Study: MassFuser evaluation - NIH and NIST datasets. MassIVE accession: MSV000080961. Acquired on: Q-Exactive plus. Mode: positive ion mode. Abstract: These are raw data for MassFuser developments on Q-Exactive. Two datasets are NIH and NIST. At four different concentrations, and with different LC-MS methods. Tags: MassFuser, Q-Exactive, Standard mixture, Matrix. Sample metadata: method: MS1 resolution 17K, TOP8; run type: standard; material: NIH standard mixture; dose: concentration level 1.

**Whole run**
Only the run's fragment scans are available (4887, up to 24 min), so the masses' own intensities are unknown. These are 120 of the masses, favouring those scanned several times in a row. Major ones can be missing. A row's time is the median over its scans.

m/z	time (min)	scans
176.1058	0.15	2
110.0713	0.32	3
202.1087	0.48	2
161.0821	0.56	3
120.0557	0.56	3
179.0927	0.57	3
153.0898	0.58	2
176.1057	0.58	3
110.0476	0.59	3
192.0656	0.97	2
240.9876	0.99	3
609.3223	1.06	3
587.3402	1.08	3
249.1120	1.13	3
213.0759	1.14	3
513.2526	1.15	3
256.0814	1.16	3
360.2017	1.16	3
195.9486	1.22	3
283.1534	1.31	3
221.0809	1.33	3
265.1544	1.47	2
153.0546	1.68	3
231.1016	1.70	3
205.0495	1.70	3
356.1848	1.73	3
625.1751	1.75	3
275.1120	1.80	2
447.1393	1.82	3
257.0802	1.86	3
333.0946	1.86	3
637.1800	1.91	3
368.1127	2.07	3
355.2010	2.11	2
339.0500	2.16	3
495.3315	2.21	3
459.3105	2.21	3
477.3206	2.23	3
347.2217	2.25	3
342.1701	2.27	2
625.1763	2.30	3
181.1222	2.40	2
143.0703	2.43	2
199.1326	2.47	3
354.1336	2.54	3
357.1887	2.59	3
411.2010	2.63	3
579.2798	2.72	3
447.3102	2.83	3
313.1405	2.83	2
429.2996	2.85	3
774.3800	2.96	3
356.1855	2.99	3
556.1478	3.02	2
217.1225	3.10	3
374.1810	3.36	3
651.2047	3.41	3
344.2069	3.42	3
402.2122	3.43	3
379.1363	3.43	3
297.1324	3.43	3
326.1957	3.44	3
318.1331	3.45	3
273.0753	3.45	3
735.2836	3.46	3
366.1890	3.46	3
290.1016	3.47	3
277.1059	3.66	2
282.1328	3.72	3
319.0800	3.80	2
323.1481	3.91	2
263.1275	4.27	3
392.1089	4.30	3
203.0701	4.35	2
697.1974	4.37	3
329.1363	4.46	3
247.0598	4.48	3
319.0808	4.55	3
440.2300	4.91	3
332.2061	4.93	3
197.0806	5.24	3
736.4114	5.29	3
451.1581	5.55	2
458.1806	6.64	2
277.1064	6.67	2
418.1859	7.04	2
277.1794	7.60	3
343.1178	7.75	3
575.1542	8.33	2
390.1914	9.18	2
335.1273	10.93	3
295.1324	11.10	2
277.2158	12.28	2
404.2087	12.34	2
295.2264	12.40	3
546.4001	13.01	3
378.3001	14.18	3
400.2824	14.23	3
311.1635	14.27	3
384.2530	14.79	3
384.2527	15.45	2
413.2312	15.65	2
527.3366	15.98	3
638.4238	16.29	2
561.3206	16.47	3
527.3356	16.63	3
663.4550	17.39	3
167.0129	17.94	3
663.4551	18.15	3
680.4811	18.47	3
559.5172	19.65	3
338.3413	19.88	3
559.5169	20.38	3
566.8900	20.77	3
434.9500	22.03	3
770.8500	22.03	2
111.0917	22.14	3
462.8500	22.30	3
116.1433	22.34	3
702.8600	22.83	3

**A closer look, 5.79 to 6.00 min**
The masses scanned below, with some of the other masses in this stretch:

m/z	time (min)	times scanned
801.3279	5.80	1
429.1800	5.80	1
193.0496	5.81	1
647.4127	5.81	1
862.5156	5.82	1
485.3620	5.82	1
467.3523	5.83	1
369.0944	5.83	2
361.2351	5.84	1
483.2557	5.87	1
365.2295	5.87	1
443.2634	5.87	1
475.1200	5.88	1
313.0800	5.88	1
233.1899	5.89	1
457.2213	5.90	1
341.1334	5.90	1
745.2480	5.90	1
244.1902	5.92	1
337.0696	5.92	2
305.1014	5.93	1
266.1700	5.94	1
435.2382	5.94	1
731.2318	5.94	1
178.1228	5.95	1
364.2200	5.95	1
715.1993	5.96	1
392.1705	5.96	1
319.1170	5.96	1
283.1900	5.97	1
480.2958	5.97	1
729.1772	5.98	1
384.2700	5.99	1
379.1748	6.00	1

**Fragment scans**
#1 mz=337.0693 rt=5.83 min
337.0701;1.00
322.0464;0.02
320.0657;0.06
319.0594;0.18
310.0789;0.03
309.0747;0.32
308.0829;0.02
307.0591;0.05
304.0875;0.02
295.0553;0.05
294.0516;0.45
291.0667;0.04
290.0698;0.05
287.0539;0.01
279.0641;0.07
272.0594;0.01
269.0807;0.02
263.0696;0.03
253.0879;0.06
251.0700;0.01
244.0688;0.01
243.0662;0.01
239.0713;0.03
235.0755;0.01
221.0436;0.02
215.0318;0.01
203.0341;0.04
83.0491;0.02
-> Ion formula C19H13O6+; adduct and structure open.
Peak formulas, by exact mass:
  337.0701 = C19H13O6+ (precursor)
  319.0594 = C19H11O5+ (H2O lost)
  309.0747 = C18H13O5+ (CO lost)
  307.0591 = C18H11O5+ (CH2O lost)
  294.0516 = C17H10O5+•
  291.0667 = C18H11O4+ (CH2O2 lost)
  279.0641 = C17H11O4+ (C2H2O2 lost)
  263.0696 = C17H11O3+ (C2H2O3 lost)
  239.0713 = C15H11O3+ (C4H2O3 lost)
  221.0436 = C11H9O5+
  203.0341 = C11H7O4+

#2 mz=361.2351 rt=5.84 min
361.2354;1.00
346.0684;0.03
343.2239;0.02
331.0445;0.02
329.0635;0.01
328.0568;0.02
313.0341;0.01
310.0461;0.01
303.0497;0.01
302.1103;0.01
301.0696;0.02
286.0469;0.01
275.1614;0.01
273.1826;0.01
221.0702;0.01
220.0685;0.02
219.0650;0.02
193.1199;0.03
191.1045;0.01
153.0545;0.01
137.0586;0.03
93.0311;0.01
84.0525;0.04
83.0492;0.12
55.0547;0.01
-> Best ion formula, uncertain: C20H34NaO4+.

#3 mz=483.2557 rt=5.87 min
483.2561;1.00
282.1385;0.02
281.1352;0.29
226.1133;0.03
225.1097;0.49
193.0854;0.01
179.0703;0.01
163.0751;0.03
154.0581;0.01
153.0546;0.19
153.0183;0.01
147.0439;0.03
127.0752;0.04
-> Ion C23H40NaO9+, likely [M+Na]+ of C23H40O9; structure open.
Peak formulas, by exact mass:
  483.2561 = C23H40NaO9+ (precursor)
  281.1352 = C13H22NaO5+
  225.1097 = C10H18NaO4+
  163.0751 = C10H11O2+
  153.0546 = C8H9O3+
  147.0439 = C9H7O2+
  127.0752 = C7H11O2+

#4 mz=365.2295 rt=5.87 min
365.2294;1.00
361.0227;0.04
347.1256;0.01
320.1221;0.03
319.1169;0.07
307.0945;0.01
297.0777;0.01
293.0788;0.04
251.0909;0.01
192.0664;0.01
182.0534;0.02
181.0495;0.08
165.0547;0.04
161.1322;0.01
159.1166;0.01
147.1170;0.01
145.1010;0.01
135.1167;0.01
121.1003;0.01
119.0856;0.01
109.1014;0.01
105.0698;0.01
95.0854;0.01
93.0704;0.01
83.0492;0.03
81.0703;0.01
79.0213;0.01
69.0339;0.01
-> Small ions: 161.1322 C12H17+, 159.1166 C12H15+, 147.1170 C11H15+, 145.1010 C11H13+, 135.1167 C10H15+, 121.1003 C9H13+, 119.0856 C9H11+, 109.1014 C8H13+, 105.0698 C8H9+, 95.0854 C7H11+, 93.0704 C7H9+, 83.0492 C5H7O+, 81.0703 C6H9+, 69.0339 C4H5O+.

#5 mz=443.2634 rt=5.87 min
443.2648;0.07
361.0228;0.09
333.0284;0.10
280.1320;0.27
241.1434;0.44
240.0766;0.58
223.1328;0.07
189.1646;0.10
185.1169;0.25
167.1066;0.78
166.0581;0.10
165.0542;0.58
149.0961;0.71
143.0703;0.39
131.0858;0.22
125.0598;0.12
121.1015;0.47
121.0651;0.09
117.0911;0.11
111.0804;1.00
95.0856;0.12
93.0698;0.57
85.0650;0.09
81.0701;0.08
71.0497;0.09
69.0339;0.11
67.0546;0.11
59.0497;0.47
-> Ion C23H39O8+, likely [M+H]+ of C23H38O8; structure open.
Peak formulas, by exact mass:
  443.2648 = C23H39O8+ (precursor)
  280.1320 = C15H20O5+•
  241.1434 = C13H21O4+
  223.1328 = C13H19O3+
  189.1646 = C14H21+
  185.1169 = C10H17O3+
  167.1066 = C10H15O2+
  165.0542 = C9H9O3+
  149.0961 = C10H13O+
  143.0703 = C7H11O3+
  131.0858 = C10H11+
  125.0598 = C7H9O2+
  121.1015 = C9H13+
  121.0651 = C8H9O+
  117.0911 = C6H13O2+
  111.0804 = C7H11O+
  95.0856 = C7H11+
  93.0698 = C7H9+
  85.0650 = C5H9O+
  81.0701 = C6H9+
  71.0497 = C4H7O+
  69.0339 = C4H5O+
  67.0546 = C5H7+
  59.0497 = C3H7O+
Structure candidates for C23H38O8 [M+H]+, most likely first:
  CCC(=O)OC(C)CC1CCC(C(C)C(=O)OC(C)CC2CCC(C(C)C(=O)O)O2)O1 (in silico) (11%)
  something else (89%)

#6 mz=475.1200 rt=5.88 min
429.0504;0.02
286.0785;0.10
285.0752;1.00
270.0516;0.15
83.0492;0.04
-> [M+H]+ of C23H22O11; a weak lead is COC(=O)C1OC(Oc2cc3oc(-c4ccccc4)cc(=O)c3c(O)c2OC)C(O)C(O)C1O or something close to it. Class: Flavonoids.
Peak formulas, by exact mass:
  285.0752 = C16H13O5+
  270.0516 = C15H10O5+•
  83.0492 = C5H7O+
Structure candidates for C23H22O11 [M+H]+, most likely first:
  COC(=O)C1OC(Oc2cc3oc(-c4ccccc4)cc(=O)c3c(O)c2OC)C(O)C(O)C1O (35%)
  something else (65%)

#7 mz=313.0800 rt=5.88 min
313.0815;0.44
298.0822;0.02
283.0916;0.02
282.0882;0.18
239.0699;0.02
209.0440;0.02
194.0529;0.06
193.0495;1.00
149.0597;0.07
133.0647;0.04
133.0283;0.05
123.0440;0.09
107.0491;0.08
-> Ranked ion formulas (unconfirmed): C9H18N2O8P+, score 0.13.

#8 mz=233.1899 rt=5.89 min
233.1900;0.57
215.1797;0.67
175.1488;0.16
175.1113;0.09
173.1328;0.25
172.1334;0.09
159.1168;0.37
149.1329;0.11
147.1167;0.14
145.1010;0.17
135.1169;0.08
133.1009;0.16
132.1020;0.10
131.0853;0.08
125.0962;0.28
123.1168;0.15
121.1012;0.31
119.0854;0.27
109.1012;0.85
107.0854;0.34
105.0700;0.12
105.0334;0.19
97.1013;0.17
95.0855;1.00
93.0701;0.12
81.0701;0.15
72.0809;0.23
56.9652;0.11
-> Ion formula C16H25O+; adduct and structure open.
Peak formulas, by exact mass:
  233.1900 = C16H25O+ (precursor)
  215.1797 = C16H23+ (H2O lost)
  175.1488 = C13H19+ (C3H6O lost)
  175.1113 = C12H15O+ (C4H10 lost)
  173.1328 = C13H17+ (C3H8O lost)
  159.1168 = C12H15+ (C4H10O lost)
  149.1329 = C11H17+ (C5H8O lost)
  147.1167 = C11H15+ (C5H10O lost)
  145.1010 = C11H13+ (C5H12O lost)
  135.1169 = C10H15+ (C6H10O lost)
  133.1009 = C10H13+
  131.0853 = C10H11+
  125.0962 = C8H13O+
  123.1168 = C9H15+
  121.1012 = C9H13+
  119.0854 = C9H11+
  109.1012 = C8H13+
  107.0854 = C8H11+
  105.0700 = C8H9+
  105.0334 = C7H5O+
  97.1013 = C7H13+
  95.0855 = C7H11+
  93.0701 = C7H9+
  81.0701 = C6H9+

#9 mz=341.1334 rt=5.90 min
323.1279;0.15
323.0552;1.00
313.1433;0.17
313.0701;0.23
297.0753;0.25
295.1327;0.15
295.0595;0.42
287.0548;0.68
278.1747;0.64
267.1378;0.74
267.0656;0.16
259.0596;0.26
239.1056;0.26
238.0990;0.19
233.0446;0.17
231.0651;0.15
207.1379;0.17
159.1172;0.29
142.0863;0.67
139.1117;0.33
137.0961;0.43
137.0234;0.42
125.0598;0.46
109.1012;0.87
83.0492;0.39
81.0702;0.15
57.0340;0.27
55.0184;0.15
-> Small ions: 159.1172 C12H15+, 142.0863 C7H12NO2+, 125.0598 C7H9O2+, 109.1012 C8H13+, 83.0492 C5H7O+, 81.0702 C6H9+, 57.0340 C3H5O+, 55.0184 C3H3O+.

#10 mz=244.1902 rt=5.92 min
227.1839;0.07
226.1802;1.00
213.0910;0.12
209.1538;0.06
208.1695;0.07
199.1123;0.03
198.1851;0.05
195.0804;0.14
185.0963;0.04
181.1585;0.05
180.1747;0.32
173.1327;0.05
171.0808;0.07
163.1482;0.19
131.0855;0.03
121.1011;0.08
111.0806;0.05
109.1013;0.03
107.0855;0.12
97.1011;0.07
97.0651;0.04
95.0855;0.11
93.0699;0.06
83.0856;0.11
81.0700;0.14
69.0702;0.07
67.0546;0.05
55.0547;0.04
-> Ion C13H26NO3+, likely [M+H]+ of C13H25NO3; structure open. Class: Fatty Acyls.
Peak formulas, by exact mass:
  226.1802 = C13H24NO2+ (H2O lost)
  209.1538 = C13H21O2+ (H2O + NH3 lost)
  208.1695 = C13H22NO+ (2 H2O lost)
  198.1851 = C12H24NO+ (CH2O2 lost)
  181.1585 = C12H21O+ (CH5NO2 lost)
  180.1747 = C12H22N+ (CH2O2 + H2O lost)
  173.1327 = C13H17+
  163.1482 = C12H19+
  121.1011 = C9H13+
  111.0806 = C7H11O+
  107.0855 = C8H11+
  97.1011 = C7H13+
  95.0855 = C7H11+
  93.0699 = C7H9+
  83.0856 = C6H11+
  81.0700 = C6H9+
  69.0702 = C5H9+
  67.0546 = C5H7+
Structure candidates for C13H25NO3 [M+H]+, most likely first:
  13-amino-13-oxotridecanoic acid, NC(=O)CCCCCCCCCCCC(=O)O (in silico) (21%)
  something else (79%)

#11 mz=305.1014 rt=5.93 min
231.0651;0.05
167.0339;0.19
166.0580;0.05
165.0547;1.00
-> Ion C16H17O6+, likely [M+H]+ of C16H16O6; structure open.
Peak formulas, by exact mass:
  231.0651 = C13H11O4+ (C3H6O2 lost)
  167.0339 = C8H7O4+
  165.0547 = C9H9O3+

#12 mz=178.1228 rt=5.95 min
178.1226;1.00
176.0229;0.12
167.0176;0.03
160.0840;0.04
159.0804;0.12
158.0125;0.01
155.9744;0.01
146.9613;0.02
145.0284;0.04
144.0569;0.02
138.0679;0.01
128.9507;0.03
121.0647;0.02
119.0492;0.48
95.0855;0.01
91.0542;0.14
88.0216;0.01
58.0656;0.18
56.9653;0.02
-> Best ion formula, uncertain: C11H16NO+. May be an in-source fragment.
Peak formulas, by exact mass:
  178.1226 = C11H16NO+ (precursor)
  119.0492 = C8H7O+ (C3H9N lost)
  91.0542 = C7H7+ (C4H9NO lost)
  58.0656 = C3H8N+

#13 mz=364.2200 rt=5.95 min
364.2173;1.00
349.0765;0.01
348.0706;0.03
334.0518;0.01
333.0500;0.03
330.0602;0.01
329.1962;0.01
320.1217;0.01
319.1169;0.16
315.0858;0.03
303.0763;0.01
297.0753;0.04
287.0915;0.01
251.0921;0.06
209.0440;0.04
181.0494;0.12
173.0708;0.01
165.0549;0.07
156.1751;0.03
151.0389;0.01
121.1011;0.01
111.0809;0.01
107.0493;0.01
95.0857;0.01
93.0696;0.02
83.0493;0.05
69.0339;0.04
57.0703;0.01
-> Small ions: 156.1751 C10H22N+, 121.1011 C9H13+, 111.0809 C7H11O+, 107.0493 C7H7O+, 95.0857 C7H11+, 93.0696 C7H9+, 83.0493 C5H7O+, 69.0339 C4H5O+, 57.0703 C4H9+.

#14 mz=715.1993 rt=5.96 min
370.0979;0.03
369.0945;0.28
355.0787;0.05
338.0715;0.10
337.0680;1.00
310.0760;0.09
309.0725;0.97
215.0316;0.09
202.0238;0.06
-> Ion formula C36H36NaO14+; adduct and structure open.
Peak formulas, by exact mass:
  369.0945 = C18H18NaO7+
  355.0787 = C17H16NaO7+
  337.0680 = C17H14NaO6+
  309.0725 = C16H14NaO5+
  215.0316 = C10H8NaO4+
Structure candidates for C18H18O7 [2M+Na]+, most likely first:
  COCc1c(O)cc(C)cc1Oc1c(C)c2c(c(O)c1O)C(=O)OC2 (14%)
  COC(=O)c1c(C)c(Oc2cc(C)cc(O)c2C=O)c(O)c(C)c1O (6%)
  something else (80%)

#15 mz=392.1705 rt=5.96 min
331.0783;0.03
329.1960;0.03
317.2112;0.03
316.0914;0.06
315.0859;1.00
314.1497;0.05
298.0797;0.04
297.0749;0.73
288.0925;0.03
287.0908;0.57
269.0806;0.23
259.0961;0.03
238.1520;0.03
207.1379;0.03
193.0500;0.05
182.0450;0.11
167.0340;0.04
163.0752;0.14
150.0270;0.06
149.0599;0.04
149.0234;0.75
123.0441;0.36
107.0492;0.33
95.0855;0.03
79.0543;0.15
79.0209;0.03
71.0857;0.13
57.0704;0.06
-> Ion C20H26NO7+, likely [M+NH4]+ of C20H22O7; structure open.
Peak formulas, by exact mass:
  315.0859 = C17H15O6+
  297.0749 = C17H13O5+
  287.0908 = C16H15O5+
  193.0500 = C10H9O4+
  182.0450 = C8H8NO4+
  163.0752 = C10H11O2+
  149.0234 = C8H5O3+
  123.0441 = C7H7O2+
  107.0492 = C7H7O+
  79.0543 = C6H7+
  71.0857 = C5H11+
  57.0704 = C4H9+

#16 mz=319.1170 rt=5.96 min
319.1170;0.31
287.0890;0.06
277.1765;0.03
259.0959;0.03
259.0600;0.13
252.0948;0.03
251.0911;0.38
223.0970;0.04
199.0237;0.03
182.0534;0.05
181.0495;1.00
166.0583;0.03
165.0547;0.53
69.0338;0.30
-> Dechlorogriseofulvin, C17H18O6, [M+H]+, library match (level 2). SMILES COC1=CC(=O)CC(C)C12Oc1cc(OC)cc(OC)c1C2=O. Class: Benzofurans.
Peak formulas, by exact mass:
  319.1170 = C17H19O6+ (precursor)
  259.0959 = C15H15O4+ (C2H4O2 lost)
  251.0911 = C13H15O5+ (C4H4O lost)
  223.0970 = C12H15O4+ (C5H4O2 lost)
  181.0495 = C9H9O4+
  165.0547 = C9H9O3+
  69.0338 = C4H5O+

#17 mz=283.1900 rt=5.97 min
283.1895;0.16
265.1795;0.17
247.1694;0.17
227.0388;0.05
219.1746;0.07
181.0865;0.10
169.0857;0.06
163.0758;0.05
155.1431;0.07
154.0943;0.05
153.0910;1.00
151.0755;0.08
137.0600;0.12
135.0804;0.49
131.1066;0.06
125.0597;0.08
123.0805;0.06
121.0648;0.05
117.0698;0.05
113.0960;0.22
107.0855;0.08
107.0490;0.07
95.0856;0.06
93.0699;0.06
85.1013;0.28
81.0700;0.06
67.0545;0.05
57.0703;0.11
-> [M+H]+ of 8-hydroxy-2-[(1S)-1-hydroxyheptyl]-2,3,4,6,7,8-hexahydrochromen-5-one (C16H26O4); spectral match. CCCCCCC(O)C1CCC2=C(O1)C(O)CCC2=O Stereochemistry is not determined.
Peak formulas, by exact mass:
  283.1895 = C16H27O4+ (precursor)
  265.1795 = C16H25O3+ (H2O lost)
  247.1694 = C16H23O2+ (2 H2O lost)
  219.1746 = C15H23O+ (CH2O2 + H2O lost)
  155.1431 = C10H19O+
  153.0910 = C9H13O2+
  137.0600 = C8H9O2+
  135.0804 = C9H11O+
  131.1066 = C7H15O2+
  125.0597 = C7H9O2+
  117.0698 = C9H9+
  113.0960 = C7H13O+
  107.0855 = C8H11+
  107.0490 = C7H7O+
  95.0856 = C7H11+
  93.0699 = C7H9+
  85.1013 = C6H13+ from *CCCCCC
  81.0700 = C6H9+
  67.0545 = C5H7+
  57.0703 = C4H9+ from *CCCC

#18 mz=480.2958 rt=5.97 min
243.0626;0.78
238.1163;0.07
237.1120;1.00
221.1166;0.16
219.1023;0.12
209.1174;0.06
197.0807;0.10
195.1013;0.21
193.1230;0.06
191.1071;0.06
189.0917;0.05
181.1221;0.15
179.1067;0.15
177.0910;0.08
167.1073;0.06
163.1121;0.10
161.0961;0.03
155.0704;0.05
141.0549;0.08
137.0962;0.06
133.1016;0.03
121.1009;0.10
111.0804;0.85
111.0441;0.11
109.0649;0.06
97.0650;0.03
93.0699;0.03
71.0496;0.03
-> Best ion formula, uncertain: C26H42NO7+. A better scan would help confirm this.
Peak formulas, by exact mass:
  237.1120 = C13H17O4+
  221.1166 = C13H17O3+
  219.1023 = C13H15O3+
  209.1174 = C12H17O3+
  197.0807 = C10H13O4+
  195.1013 = C11H15O3+
  193.1230 = C12H17O2+
  191.1071 = C12H15O2+
  189.0917 = C12H13O2+
  181.1221 = C11H17O2+
  179.1067 = C11H15O2+
  177.0910 = C11H13O2+
  167.1073 = C10H15O2+
  163.1121 = C11H15O+
  155.0704 = C8H11O3+
  141.0549 = C7H9O3+
  137.0962 = C9H13O+
  121.1009 = C9H13+
  111.0804 = C7H11O+
  111.0441 = C6H7O2+
  109.0649 = C7H9O+

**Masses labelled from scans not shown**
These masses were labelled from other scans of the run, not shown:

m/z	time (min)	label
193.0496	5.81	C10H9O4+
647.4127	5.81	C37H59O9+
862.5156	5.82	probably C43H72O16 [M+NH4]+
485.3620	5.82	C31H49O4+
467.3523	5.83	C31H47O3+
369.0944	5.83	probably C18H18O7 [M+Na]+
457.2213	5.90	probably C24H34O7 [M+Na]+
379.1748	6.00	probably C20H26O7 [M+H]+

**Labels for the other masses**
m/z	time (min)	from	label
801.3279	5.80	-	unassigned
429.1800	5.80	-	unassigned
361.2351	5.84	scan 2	tentatively C20H34NaO4+
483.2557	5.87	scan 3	probably C23H40O9 [M+Na]+
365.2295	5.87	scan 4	unassigned
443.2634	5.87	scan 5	probably C23H38O8 [M+H]+
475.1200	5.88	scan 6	tentatively COC(=O)C1OC(Oc2cc3oc(-c4ccccc4)cc(=O)c3c(O)c2OC)C(O)C(O)C1O or an isomer, C23H22O11 [M+H]+
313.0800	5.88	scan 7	unassigned
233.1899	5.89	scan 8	C16H25O+
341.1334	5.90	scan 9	unassigned
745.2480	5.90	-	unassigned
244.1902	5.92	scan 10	probably C13H25NO3 [M+H]+
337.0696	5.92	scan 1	C19H13O6+
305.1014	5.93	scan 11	probably C16H16O6 [M+H]+
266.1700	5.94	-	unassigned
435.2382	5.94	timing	probably [M+H]+ of the molecule that gives 457.2213 (C24H34O7)
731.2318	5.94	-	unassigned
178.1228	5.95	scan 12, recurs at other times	tentatively C11H16NO+ (perhaps background, or a peak's tail)
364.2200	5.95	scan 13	unassigned
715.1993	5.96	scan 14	C36H36NaO14+
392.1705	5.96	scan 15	probably C20H22O7 [M+NH4]+
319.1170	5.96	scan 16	putatively Dechlorogriseofulvin, C17H18O6 [M+H]+
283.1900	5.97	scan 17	putatively 8-hydroxy-2-[(1S)-1-hydroxyheptyl]-2,3,4,6,7,8-hexahydrochromen-5-one, C16H26O4 [M+H]+
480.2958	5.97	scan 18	tentatively C26H42NO7+
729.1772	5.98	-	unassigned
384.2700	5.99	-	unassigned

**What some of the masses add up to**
- At 5.90 min, 2 masses probably come from one molecule, C24H34O7: 457.2213 [M+Na]+ and 435.2382 [M+H]+.